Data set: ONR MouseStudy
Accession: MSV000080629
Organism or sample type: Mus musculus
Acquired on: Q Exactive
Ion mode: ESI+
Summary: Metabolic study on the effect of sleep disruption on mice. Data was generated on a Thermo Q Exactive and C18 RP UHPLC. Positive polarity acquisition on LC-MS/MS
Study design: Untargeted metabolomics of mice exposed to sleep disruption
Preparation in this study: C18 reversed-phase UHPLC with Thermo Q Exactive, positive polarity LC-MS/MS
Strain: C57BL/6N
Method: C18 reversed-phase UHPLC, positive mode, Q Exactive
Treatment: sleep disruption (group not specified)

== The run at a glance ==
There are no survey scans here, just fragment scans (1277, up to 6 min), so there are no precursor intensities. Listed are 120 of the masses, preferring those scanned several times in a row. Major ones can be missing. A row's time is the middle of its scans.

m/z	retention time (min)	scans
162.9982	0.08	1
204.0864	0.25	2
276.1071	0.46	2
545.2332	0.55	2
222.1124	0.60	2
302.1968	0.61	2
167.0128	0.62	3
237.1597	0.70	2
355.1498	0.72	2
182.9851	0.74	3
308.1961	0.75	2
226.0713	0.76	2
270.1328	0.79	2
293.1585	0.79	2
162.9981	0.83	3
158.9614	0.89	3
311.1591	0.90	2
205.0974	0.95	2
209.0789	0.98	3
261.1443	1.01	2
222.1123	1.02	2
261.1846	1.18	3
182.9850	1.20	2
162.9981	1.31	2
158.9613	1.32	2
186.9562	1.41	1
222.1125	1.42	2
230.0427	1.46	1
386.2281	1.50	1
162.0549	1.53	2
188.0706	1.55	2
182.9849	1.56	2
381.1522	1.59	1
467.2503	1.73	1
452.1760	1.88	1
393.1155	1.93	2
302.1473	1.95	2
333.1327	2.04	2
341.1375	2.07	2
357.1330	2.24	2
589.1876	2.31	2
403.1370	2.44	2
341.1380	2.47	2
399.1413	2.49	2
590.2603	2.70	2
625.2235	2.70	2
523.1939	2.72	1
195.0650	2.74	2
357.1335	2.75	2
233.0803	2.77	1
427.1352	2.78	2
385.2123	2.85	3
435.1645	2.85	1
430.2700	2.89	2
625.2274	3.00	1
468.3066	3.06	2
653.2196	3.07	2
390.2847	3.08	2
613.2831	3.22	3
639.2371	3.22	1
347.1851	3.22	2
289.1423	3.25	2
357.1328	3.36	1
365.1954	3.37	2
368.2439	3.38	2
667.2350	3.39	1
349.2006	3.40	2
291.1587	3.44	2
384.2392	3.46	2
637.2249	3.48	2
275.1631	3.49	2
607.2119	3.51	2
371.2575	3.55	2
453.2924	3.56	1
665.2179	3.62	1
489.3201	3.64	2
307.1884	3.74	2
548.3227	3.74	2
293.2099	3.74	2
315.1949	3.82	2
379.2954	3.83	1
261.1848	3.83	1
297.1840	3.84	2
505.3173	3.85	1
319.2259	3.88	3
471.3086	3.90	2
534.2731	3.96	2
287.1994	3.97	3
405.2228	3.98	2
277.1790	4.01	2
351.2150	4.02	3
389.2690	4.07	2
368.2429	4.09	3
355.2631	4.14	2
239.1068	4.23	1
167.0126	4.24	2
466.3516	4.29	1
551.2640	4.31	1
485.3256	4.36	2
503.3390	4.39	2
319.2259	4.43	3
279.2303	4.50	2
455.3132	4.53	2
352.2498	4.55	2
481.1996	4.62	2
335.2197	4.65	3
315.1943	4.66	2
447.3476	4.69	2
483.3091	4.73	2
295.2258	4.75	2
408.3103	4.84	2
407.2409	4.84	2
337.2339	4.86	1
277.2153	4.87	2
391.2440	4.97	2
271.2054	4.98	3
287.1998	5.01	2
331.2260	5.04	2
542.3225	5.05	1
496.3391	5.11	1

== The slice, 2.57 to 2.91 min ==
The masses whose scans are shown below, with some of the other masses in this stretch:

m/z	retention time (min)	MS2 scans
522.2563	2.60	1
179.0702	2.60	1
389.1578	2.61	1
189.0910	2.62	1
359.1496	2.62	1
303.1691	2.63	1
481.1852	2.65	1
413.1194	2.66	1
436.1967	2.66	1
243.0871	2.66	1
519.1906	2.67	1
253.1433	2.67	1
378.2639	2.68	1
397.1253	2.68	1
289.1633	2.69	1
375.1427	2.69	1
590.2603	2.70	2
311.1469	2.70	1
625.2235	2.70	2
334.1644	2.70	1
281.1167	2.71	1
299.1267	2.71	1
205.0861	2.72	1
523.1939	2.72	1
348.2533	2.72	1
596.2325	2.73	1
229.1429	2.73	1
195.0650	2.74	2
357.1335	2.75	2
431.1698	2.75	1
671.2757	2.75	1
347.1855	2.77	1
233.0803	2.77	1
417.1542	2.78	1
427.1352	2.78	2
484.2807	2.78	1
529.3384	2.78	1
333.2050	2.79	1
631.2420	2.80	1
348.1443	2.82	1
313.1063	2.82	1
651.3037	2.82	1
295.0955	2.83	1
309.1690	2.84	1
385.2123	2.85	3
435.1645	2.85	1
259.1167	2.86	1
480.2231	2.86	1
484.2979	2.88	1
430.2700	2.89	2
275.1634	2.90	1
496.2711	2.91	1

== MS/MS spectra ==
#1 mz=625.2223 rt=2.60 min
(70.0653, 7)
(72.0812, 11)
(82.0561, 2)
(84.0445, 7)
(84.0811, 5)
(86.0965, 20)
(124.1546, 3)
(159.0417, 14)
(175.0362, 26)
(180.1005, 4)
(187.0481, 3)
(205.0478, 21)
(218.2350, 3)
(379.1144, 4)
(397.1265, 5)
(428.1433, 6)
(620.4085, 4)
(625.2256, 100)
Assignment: Low-mass fragments fit 86.0965 C5H12N+, 84.0811 C5H10N+, 84.0445 C4H6NO+, 72.0812 C4H10N+, 70.0653 C4H8N+. Formula: undetermined. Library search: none.

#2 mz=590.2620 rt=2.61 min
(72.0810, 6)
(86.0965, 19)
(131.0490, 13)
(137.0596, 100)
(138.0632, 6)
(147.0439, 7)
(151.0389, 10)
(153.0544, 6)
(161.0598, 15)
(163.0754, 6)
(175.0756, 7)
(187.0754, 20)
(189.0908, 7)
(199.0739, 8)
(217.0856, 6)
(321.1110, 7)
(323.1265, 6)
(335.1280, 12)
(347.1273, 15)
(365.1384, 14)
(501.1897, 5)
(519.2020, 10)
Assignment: Likely formula C30H36O11 ([M+NH4]+, ion C30H40NO11+).
Peak formulas, by exact mass:
- 131.0490 C9H7O+
- 137.0596 C8H9O2+
- 147.0439 C9H7O2+
- 151.0389 C8H7O3+
- 153.0544 C8H9O3+
- 161.0598 C10H9O2+
- 163.0754 C10H11O2+
- 175.0756 C11H11O2+
- 187.0754 C12H11O2+
- 189.0908 C12H13O2+
- 199.0739 C13H11O2+
- 217.0856 C13H13O3+
- 321.1110 C20H17O4+
- 323.1265 C20H19O4+
- 335.1280 C21H19O4+
- 365.1384 C22H21O5+
- 501.1897 C30H29O7+
- 519.2020 C30H31O8+

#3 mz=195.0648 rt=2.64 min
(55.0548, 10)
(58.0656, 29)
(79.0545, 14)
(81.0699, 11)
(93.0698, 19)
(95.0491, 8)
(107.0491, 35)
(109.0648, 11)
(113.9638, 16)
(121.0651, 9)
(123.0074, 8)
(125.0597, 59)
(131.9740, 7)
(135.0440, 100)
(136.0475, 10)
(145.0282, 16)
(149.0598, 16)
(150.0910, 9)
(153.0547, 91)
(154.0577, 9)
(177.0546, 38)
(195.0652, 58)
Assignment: The ion is C10H11O4+.
Peak formulas, by exact mass:
- 55.0548 C4H7+
- 79.0545 C6H7+
- 81.0699 C6H9+
- 93.0698 C7H9+
- 95.0491 C6H7O+
- 107.0491 C7H7O+
- 109.0648 C7H9O+
- 121.0651 C8H9O+
- 125.0597 C7H9O2+
- 135.0440 C8H7O2+
- 145.0282 C9H5O2+
- 149.0598 C9H9O2+
- 153.0547 C8H9O3+
- 177.0546 C10H9O3+
- 195.0652 precursor

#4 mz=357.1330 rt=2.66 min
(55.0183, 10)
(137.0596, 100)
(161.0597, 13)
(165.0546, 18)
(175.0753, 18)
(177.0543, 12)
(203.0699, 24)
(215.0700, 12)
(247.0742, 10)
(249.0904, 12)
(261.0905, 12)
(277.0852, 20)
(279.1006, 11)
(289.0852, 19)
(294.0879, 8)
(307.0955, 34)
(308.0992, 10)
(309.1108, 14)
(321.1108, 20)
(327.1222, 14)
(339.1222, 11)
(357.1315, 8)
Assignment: The ion is C20H21O6+. Possibly formed in the source.
Peak formulas, by exact mass:
- 55.0183 C3H3O+
- 137.0596 C8H9O2+
- 161.0597 C10H9O2+
- 165.0546 C9H9O3+
- 175.0753 C11H11O2+
- 177.0543 C10H9O3+
- 203.0699 C12H11O3+
- 215.0700 C13H11O3+
- 247.0742 C17H11O2+
- 249.0904 C17H13O2+
- 261.0905 C18H13O2+
- 277.0852 C18H13O3+
- 279.1006 C18H15O3+
- 289.0852 C19H13O3+
- 307.0955 C19H15O4+
- 309.1108 C19H17O4+
- 321.1108 C20H17O4+
- 327.1222 C19H19O5+
- 339.1222 C20H19O5+
- 357.1315 precursor

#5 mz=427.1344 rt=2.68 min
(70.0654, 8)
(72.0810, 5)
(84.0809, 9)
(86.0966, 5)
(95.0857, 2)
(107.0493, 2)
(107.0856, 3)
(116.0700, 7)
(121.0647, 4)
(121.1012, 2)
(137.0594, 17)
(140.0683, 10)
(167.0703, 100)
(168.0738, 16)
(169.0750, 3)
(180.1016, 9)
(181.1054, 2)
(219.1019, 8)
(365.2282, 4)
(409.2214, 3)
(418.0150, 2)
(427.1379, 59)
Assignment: Tentative composition C23H23O8+. This scan alone may not settle the call.
Peak formulas, by exact mass:
- 137.0594 C8H9O2+
- 167.0703 C9H11O3+
- 219.1019 C13H15O3+
- 427.1379 precursor

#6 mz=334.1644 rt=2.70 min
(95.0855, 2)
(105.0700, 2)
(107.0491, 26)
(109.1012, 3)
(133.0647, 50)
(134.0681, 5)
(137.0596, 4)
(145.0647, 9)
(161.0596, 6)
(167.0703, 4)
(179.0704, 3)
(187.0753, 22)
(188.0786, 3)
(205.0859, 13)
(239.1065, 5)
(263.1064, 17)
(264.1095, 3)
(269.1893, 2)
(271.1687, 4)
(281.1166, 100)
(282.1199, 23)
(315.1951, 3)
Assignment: Likely formula C18H20O5 ([M+NH4]+, ion C18H24NO5+).
Peak formulas, by exact mass:
- 107.0491 C7H7O+
- 133.0647 C9H9O+
- 137.0596 C8H9O2+
- 145.0647 C10H9O+
- 161.0596 C10H9O2+
- 167.0703 C9H11O3+
- 187.0753 C12H11O2+
- 205.0859 C12H13O3+
- 239.1065 C16H15O2+
- 263.1064 C18H15O2+
- 281.1166 C18H17O3+

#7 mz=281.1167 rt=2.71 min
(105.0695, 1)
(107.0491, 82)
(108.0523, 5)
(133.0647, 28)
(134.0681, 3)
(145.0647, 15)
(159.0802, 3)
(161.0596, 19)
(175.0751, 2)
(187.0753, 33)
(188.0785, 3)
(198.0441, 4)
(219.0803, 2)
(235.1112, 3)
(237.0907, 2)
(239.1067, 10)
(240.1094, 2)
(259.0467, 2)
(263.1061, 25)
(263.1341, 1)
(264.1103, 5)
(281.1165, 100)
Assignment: Appears at about the same time as scan 6, and together they fit one molecule, C18H20O5, as [M+NH4]+ there and [M+H-2H2O]+ here. So this ion is probably C18H17O3+.
Peak formulas, by exact mass:
- 107.0491 C7H7O+
- 133.0647 C9H9O+
- 145.0647 C10H9O+
- 161.0596 C10H9O2+
- 187.0753 C12H11O2+
- 239.1067 C16H15O2+
- 263.1061 C18H15O2+
- 281.1165 precursor

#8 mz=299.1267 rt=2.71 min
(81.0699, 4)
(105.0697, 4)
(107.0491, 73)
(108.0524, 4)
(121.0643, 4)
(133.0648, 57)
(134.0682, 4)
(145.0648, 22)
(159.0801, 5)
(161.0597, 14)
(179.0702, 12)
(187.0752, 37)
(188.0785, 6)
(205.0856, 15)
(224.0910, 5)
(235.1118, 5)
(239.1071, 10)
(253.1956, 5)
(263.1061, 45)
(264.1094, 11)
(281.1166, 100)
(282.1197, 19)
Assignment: Comes out with scan 6, and together they fit one molecule, C18H20O5, as [M+NH4]+ there and [M+H-H2O]+ here. Without that clue: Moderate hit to Enterolactone, c1c(O)cccc1CC1COC(=O)C1Cc1cccc(O)c1; C18H18O4 as [M+H]+. The formula is firmer than the structure. Class: Lignans, neolignans and related compounds > Furanoid lignans.
Peak formulas, by exact mass:
- 107.0491 C7H7O+
- 133.0648 C9H9O+
- 145.0648 C10H9O+
- 159.0801 C11H11O+
- 161.0597 C10H9O2+
- 179.0702 C10H11O3+
- 187.0752 C12H11O2+
- 205.0856 C12H13O3+
- 235.1118 C17H15O+
- 239.1071 C16H15O2+
- 263.1061 C18H15O2+
- 281.1166 C18H17O3+

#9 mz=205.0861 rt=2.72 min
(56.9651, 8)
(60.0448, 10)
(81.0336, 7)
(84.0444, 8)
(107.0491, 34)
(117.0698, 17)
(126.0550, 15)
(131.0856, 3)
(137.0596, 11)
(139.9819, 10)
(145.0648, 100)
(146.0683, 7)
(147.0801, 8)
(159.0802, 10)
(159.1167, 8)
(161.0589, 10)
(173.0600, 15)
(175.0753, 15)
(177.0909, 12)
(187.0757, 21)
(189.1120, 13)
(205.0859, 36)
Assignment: The ion is C12H13O3+.
Peak formulas, by exact mass:
- 81.0336 C5H5O+
- 107.0491 C7H7O+
- 117.0698 C9H9+
- 137.0596 C8H9O2+
- 145.0648 C10H9O+
- 147.0801 C10H11O+
- 159.0802 C11H11O+
- 161.0589 C10H9O2+
- 173.0600 C11H9O2+
- 175.0753 C11H11O2+
- 177.0909 C11H13O2+
- 187.0757 C12H11O2+
- 205.0859 precursor

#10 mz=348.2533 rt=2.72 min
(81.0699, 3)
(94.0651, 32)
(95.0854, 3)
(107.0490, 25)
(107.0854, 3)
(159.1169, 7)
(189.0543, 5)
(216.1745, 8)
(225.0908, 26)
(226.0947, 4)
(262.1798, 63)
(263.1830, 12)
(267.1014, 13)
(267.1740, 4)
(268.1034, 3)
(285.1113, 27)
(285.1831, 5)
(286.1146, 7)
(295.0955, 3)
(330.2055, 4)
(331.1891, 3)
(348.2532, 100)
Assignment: The ion is C21H34NO3+.
Peak formulas, by exact mass:
- 81.0699 C6H9+
- 94.0651 C6H8N+
- 95.0854 C7H11+
- 107.0490 C7H7O+
- 107.0854 C8H11+
- 159.1169 C12H15+
- 189.0543 C11H9O3+
- 216.1745 C15H22N+
- 262.1798 C16H24NO2+
- 267.1740 C19H23O+
- 285.1831 C19H25O2+
- 348.2532 precursor

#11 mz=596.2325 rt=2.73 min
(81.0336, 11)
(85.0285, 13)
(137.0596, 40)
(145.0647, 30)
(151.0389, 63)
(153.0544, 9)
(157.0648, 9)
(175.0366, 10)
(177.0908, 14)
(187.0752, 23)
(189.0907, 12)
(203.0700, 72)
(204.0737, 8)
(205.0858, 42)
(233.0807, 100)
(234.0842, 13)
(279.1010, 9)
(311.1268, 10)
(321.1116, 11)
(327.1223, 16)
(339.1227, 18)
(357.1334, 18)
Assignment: C28H34O13, seen as [M+NH4]+. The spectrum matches 8-Hydroxypinoresinol-acetat, COc1cc(C2OCC3(OC(C)=O)C(c4ccc(OC5OC(CO)C(O)C(O)C5O)c(OC)c4)OCC23)ccc1O (MSI level 2). Regioisomers cannot be ruled out by MS2. (Lignans, neolignans and related compounds / Lignan glycosides).
Peak formulas, by exact mass:
- 85.0285 C4H5O2+
- 137.0596 C8H9O2+
- 145.0647 C10H9O+
- 151.0389 C8H7O3+
- 153.0544 C8H9O3+
- 157.0648 C11H9O+
- 177.0908 C11H13O2+
- 187.0752 C12H11O2+
- 189.0907 C12H13O2+
- 203.0700 C12H11O3+
- 205.0858 C12H13O3+
- 233.0807 C13H13O4+
- 279.1010 C18H15O3+
- 311.1268 C19H19O4+
- 321.1116 C20H17O4+
- 327.1223 C19H19O5+
- 339.1227 C20H19O5+
- 357.1334 C20H21O6+

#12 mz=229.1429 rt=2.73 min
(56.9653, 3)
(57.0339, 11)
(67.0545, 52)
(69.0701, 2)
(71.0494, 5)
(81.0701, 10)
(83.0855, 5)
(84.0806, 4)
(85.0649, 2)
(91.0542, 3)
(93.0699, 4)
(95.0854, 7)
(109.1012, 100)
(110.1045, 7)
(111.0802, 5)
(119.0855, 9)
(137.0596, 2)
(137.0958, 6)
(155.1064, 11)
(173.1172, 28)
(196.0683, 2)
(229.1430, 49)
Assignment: Likely formula C12H20O4 ([M+H]+, ion C12H21O4+).
Peak formulas, by exact mass:
- 57.0339 C3H5O+
- 67.0545 C5H7+
- 71.0494 C4H7O+
- 81.0701 C6H9+
- 83.0855 C6H11+
- 93.0699 C7H9+
- 95.0854 C7H11+
- 109.1012 C8H13+
- 111.0802 C7H11O+
- 119.0855 C9H11+
- 137.0958 C9H13O+
- 155.1064 C9H15O2+
- 173.1172 C9H17O3+
- 229.1430 precursor

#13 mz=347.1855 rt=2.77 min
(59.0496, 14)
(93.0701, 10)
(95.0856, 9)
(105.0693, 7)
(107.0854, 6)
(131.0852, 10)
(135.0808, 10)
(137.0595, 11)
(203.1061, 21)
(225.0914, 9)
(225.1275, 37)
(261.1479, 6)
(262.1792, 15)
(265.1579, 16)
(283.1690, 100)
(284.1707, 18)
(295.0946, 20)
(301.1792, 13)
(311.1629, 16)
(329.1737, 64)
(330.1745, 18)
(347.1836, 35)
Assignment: Tentative composition C20H27O5+.
Peak formulas, by exact mass:
- 59.0496 C3H7O+
- 93.0701 C7H9+
- 95.0856 C7H11+
- 105.0693 C8H9+
- 107.0854 C8H11+
- 131.0852 C10H11+
- 135.0808 C9H11O+
- 137.0595 C8H9O2+
- 203.1061 C13H15O2+
- 225.1275 C16H17O+
- 261.1479 C16H21O3+
- 265.1579 C19H21O+
- 283.1690 C19H23O2+
- 301.1792 C19H25O3+
- 311.1629 C20H23O3+
- 329.1737 C20H25O4+
- 347.1836 precursor

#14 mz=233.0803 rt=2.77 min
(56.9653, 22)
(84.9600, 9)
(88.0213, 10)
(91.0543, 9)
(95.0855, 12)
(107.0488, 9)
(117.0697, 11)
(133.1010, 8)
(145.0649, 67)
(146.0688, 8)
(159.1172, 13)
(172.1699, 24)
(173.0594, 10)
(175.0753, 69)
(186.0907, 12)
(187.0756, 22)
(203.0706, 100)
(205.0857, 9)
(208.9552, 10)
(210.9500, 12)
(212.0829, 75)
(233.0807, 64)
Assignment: The ion is C13H13O4+.
Peak formulas, by exact mass:
- 91.0543 C7H7+
- 107.0488 C7H7O+
- 117.0697 C9H9+
- 133.1010 C10H13+
- 145.0649 C10H9O+
- 173.0594 C11H9O2+
- 175.0753 C11H11O2+
- 187.0756 C12H11O2+
- 203.0706 C12H11O3+
- 205.0857 C12H13O3+
- 233.0807 precursor

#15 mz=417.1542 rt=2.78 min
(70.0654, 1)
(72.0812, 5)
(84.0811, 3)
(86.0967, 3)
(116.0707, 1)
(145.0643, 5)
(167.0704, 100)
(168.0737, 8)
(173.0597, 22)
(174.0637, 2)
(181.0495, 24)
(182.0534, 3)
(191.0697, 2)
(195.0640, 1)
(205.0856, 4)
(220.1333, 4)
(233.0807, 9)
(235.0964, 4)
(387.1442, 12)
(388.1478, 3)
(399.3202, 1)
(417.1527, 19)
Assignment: The ion is C22H25O8+. Class: Furanoid lignans.
Peak formulas, by exact mass:
- 145.0643 C10H9O+
- 167.0704 C9H11O3+
- 173.0597 C11H9O2+
- 181.0495 C9H9O4+
- 205.0856 C12H13O3+
- 233.0807 C13H13O4+
- 235.0964 C13H15O4+
- 387.1442 C21H23O7+
- 417.1527 precursor
Ranked candidates for C22H26O9 [M+H-H2O]+:
- Ciwujiatone, COc1cc(C(=O)C2COC(c3cc(OC)c(O)c(OC)c3)C2CO)cc(OC)c1O, p=26%
- something else, p=74%

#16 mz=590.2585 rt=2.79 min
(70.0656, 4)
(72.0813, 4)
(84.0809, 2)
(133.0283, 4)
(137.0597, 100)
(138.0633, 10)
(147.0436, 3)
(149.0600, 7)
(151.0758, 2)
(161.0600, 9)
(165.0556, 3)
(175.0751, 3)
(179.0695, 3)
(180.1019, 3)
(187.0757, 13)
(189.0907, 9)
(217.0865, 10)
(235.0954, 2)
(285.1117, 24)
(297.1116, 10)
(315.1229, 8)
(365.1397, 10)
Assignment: Likely formula C30H36O11 ([M+NH4]+, ion C30H40NO11+).
Peak formulas, by exact mass:
- 133.0283 C8H5O2+
- 137.0597 C8H9O2+
- 149.0600 C9H9O2+
- 161.0600 C10H9O2+
- 187.0757 C12H11O2+
- 189.0907 C12H13O2+
- 217.0865 C13H13O3+
- 285.1117 C17H17O4+
- 297.1116 C18H17O4+
- 315.1229 C18H19O5+
- 365.1397 C22H21O5+

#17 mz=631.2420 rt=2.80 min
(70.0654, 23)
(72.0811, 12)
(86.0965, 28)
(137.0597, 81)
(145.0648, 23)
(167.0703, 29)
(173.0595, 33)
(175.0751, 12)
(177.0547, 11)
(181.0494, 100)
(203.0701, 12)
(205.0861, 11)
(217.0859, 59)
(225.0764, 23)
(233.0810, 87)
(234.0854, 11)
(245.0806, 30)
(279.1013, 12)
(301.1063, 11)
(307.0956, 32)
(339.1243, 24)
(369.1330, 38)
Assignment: Low-mass fragments fit 86.0965 C5H12N+, 72.0811 C4H10N+, 70.0654 C4H8N+. Formula: undetermined. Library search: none.

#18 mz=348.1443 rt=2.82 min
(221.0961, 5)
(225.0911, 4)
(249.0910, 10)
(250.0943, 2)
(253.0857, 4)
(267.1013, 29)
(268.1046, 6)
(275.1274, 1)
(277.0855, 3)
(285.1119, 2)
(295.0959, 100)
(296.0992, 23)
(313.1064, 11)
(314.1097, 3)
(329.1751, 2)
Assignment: Likely formula C18H18O6 ([M+NH4]+, ion C18H22NO6+).
Peak formulas, by exact mass:
- 221.0961 C16H13O+
- 225.0911 C15H13O2+
- 249.0910 C17H13O2+
- 267.1013 C17H15O3+
- 295.0959 C18H15O4+
- 313.1064 C18H17O5+

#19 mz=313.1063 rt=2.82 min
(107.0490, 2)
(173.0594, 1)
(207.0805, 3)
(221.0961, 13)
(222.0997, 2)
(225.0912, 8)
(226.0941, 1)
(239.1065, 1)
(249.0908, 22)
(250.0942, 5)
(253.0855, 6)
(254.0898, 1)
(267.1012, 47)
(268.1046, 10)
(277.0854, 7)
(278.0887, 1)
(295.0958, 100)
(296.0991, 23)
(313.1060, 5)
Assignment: Elutes with scan 18, and together they fit one molecule, C18H18O6, as [M+NH4]+ there and [M+H-H2O]+ here. That would make the ion C18H17O5+.
Peak formulas, by exact mass:
- 221.0961 C16H13O+
- 225.0912 C15H13O2+
- 249.0908 C17H13O2+
- 253.0855 C16H13O3+
- 267.1012 C17H15O3+
- 277.0854 C18H13O3+
- 295.0958 C18H15O4+
- 313.1060 precursor

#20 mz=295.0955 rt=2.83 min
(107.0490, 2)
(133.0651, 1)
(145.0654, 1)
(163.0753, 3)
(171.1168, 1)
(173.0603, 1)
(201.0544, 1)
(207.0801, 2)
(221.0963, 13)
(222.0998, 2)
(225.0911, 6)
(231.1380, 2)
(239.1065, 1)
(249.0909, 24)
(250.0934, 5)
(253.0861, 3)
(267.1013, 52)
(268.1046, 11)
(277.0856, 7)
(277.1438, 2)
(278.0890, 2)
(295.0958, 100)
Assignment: Elutes with scan 18, and the two masses fit one molecule, C18H18O6, as [M+NH4]+ there and [M+H-2H2O]+ here. So this ion is probably C18H15O4+.
Peak formulas, by exact mass:
- 107.0490 C7H7O+
- 163.0753 C10H11O2+
- 207.0801 C15H11O+
- 221.0963 C16H13O+
- 225.0911 C15H13O2+
- 249.0909 C17H13O2+
- 253.0861 C16H13O3+
- 267.1013 C17H15O3+
- 277.0856 C18H13O3+
- 295.0958 precursor

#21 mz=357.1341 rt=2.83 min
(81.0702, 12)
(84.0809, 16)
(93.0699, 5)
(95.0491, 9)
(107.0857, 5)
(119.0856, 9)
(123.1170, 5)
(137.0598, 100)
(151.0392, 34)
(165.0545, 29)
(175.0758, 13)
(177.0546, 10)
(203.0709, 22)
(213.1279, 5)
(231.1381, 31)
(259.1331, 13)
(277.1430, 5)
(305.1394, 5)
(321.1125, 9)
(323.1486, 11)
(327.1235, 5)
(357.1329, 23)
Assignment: Losses from the precursor: H2S to 323.1486. Low-mass fragments fit 123.1170 C9H15+, 119.0856 C9H11+, 107.0857 C8H11+, 84.0809 C5H10N+, 81.0702 C6H9+. Formula: undetermined. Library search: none.

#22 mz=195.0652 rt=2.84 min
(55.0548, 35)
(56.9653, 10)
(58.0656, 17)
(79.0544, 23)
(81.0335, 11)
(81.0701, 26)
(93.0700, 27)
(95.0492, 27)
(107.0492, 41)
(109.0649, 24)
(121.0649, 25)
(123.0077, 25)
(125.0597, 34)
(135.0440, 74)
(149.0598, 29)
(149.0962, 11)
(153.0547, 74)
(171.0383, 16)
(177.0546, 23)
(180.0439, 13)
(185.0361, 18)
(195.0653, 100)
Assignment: The ion is C10H11O4+.
Peak formulas, by exact mass:
- 55.0548 C4H7+
- 79.0544 C6H7+
- 81.0335 C5H5O+
- 81.0701 C6H9+
- 93.0700 C7H9+
- 95.0492 C6H7O+
- 107.0492 C7H7O+
- 109.0649 C7H9O+
- 121.0649 C8H9O+
- 125.0597 C7H9O2+
- 135.0440 C8H7O2+
- 149.0598 C9H9O2+
- 153.0547 C8H9O3+
- 177.0546 C10H9O3+
- 195.0653 precursor

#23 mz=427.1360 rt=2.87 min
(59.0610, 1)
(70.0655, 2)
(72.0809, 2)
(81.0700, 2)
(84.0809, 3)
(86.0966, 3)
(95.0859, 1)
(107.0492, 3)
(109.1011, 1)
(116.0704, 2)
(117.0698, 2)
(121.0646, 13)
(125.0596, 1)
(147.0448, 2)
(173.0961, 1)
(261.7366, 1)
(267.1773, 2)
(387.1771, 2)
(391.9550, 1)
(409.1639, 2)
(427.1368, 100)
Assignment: Low-mass fragments fit 117.0698 C9H9+, 116.0704 C5H10NO2+, 109.1011 C8H13+, 95.0859 C7H11+, 86.0966 C5H12N+, 84.0809 C5H10N+, 81.0700 C6H9+, 72.0809 C4H10N+, 70.0655 C4H8N+, 59.0610 C2H7N2+. Tentative formulas, best first: C18H23N2O10+, score 0.14. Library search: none.

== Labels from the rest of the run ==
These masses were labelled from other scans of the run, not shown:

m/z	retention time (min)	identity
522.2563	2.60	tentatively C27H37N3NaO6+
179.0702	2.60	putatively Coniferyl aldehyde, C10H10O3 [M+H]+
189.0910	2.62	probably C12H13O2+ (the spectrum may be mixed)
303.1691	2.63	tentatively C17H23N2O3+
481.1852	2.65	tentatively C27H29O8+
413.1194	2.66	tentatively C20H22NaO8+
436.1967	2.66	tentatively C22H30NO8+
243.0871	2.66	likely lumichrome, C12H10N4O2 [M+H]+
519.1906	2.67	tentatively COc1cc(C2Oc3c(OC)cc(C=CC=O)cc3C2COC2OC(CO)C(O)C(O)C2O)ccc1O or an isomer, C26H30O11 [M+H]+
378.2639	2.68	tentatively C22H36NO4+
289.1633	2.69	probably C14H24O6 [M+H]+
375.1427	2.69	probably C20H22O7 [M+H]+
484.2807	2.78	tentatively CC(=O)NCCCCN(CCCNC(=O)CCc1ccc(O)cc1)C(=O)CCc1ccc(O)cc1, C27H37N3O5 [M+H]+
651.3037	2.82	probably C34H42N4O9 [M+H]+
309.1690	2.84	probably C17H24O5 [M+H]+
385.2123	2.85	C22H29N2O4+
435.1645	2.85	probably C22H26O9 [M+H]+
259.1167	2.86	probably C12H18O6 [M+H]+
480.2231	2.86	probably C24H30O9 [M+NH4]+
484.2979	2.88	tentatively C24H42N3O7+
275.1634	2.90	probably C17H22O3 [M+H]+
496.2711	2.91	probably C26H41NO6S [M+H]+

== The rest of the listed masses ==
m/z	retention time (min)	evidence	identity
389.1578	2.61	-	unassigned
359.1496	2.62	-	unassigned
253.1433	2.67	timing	probably [M+H-2H2O]+ of the molecule that gives 289.1633 (C14H24O6)
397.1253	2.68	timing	probably [M+Na]+ of the molecule that gives 375.1427 (C20H22O7)
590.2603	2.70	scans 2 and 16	probably C30H36O11 [M+NH4]+
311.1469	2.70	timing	probably [M+Na]+ of the molecule that gives 289.1633 (C14H24O6)
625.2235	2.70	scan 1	unassigned
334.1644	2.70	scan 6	probably C18H20O5 [M+NH4]+
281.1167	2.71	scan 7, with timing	probably [M+H-H2O]+ of the molecule that gives 299.1267 (tentatively Enterolactone or an isomer)
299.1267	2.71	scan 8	tentatively Enterolactone or an isomer, C18H18O4 [M+H]+
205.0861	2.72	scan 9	C12H13O3+
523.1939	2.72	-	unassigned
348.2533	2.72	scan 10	C21H34NO3+
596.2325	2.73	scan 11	putatively 8-Hydroxypinoresinol-acetat or an isomer, C28H34O13 [M+NH4]+
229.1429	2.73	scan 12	probably C12H20O4 [M+H]+
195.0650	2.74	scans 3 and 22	C10H11O4+
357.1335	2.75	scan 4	C20H21O6+
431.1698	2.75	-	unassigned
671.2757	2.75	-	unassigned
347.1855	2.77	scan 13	tentatively C20H27O5+
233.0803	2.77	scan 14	C13H13O4+
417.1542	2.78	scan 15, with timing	probably [M+H-H2O]+ of the molecule that gives 435.1645 (C22H26O9)
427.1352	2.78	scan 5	tentatively C23H23O8+
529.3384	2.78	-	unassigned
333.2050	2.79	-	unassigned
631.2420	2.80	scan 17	unassigned
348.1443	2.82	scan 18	probably C18H18O6 [M+NH4]+
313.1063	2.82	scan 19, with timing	probably [M+H-H2O]+ of the molecule that gives 348.1443 (C18H18O6)
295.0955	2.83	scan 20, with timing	probably [M+H-2H2O]+ of the molecule that gives 348.1443 (C18H18O6)
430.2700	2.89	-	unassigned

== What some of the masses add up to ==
- At 2.69 min, 3 masses probably come from one molecule, C14H24O6: 289.1633 [M+H]+, 311.1469 [M+Na]+ and 253.1433 [M+H-2H2O]+.
- At 2.69 min, 2 masses probably come from one molecule, C20H22O7: 375.1427 [M+H]+ and 397.1253 [M+Na]+.
- At 2.71 min, 2 masses probably come from one molecule, tentatively Enterolactone or an isomer (C18H18O4): 299.1267 [M+H]+ and 281.1167 [M+H-H2O]+.
- At 2.82 min, 3 masses probably come from one molecule, C18H18O6: 348.1443 [M+NH4]+, 313.1063 [M+H-H2O]+ and 295.0955 [M+H-2H2O]+.
- At 2.85 min, 2 masses probably come from one molecule, C22H26O9: 435.1645 [M+H]+ and 417.1542 [M+H-H2O]+.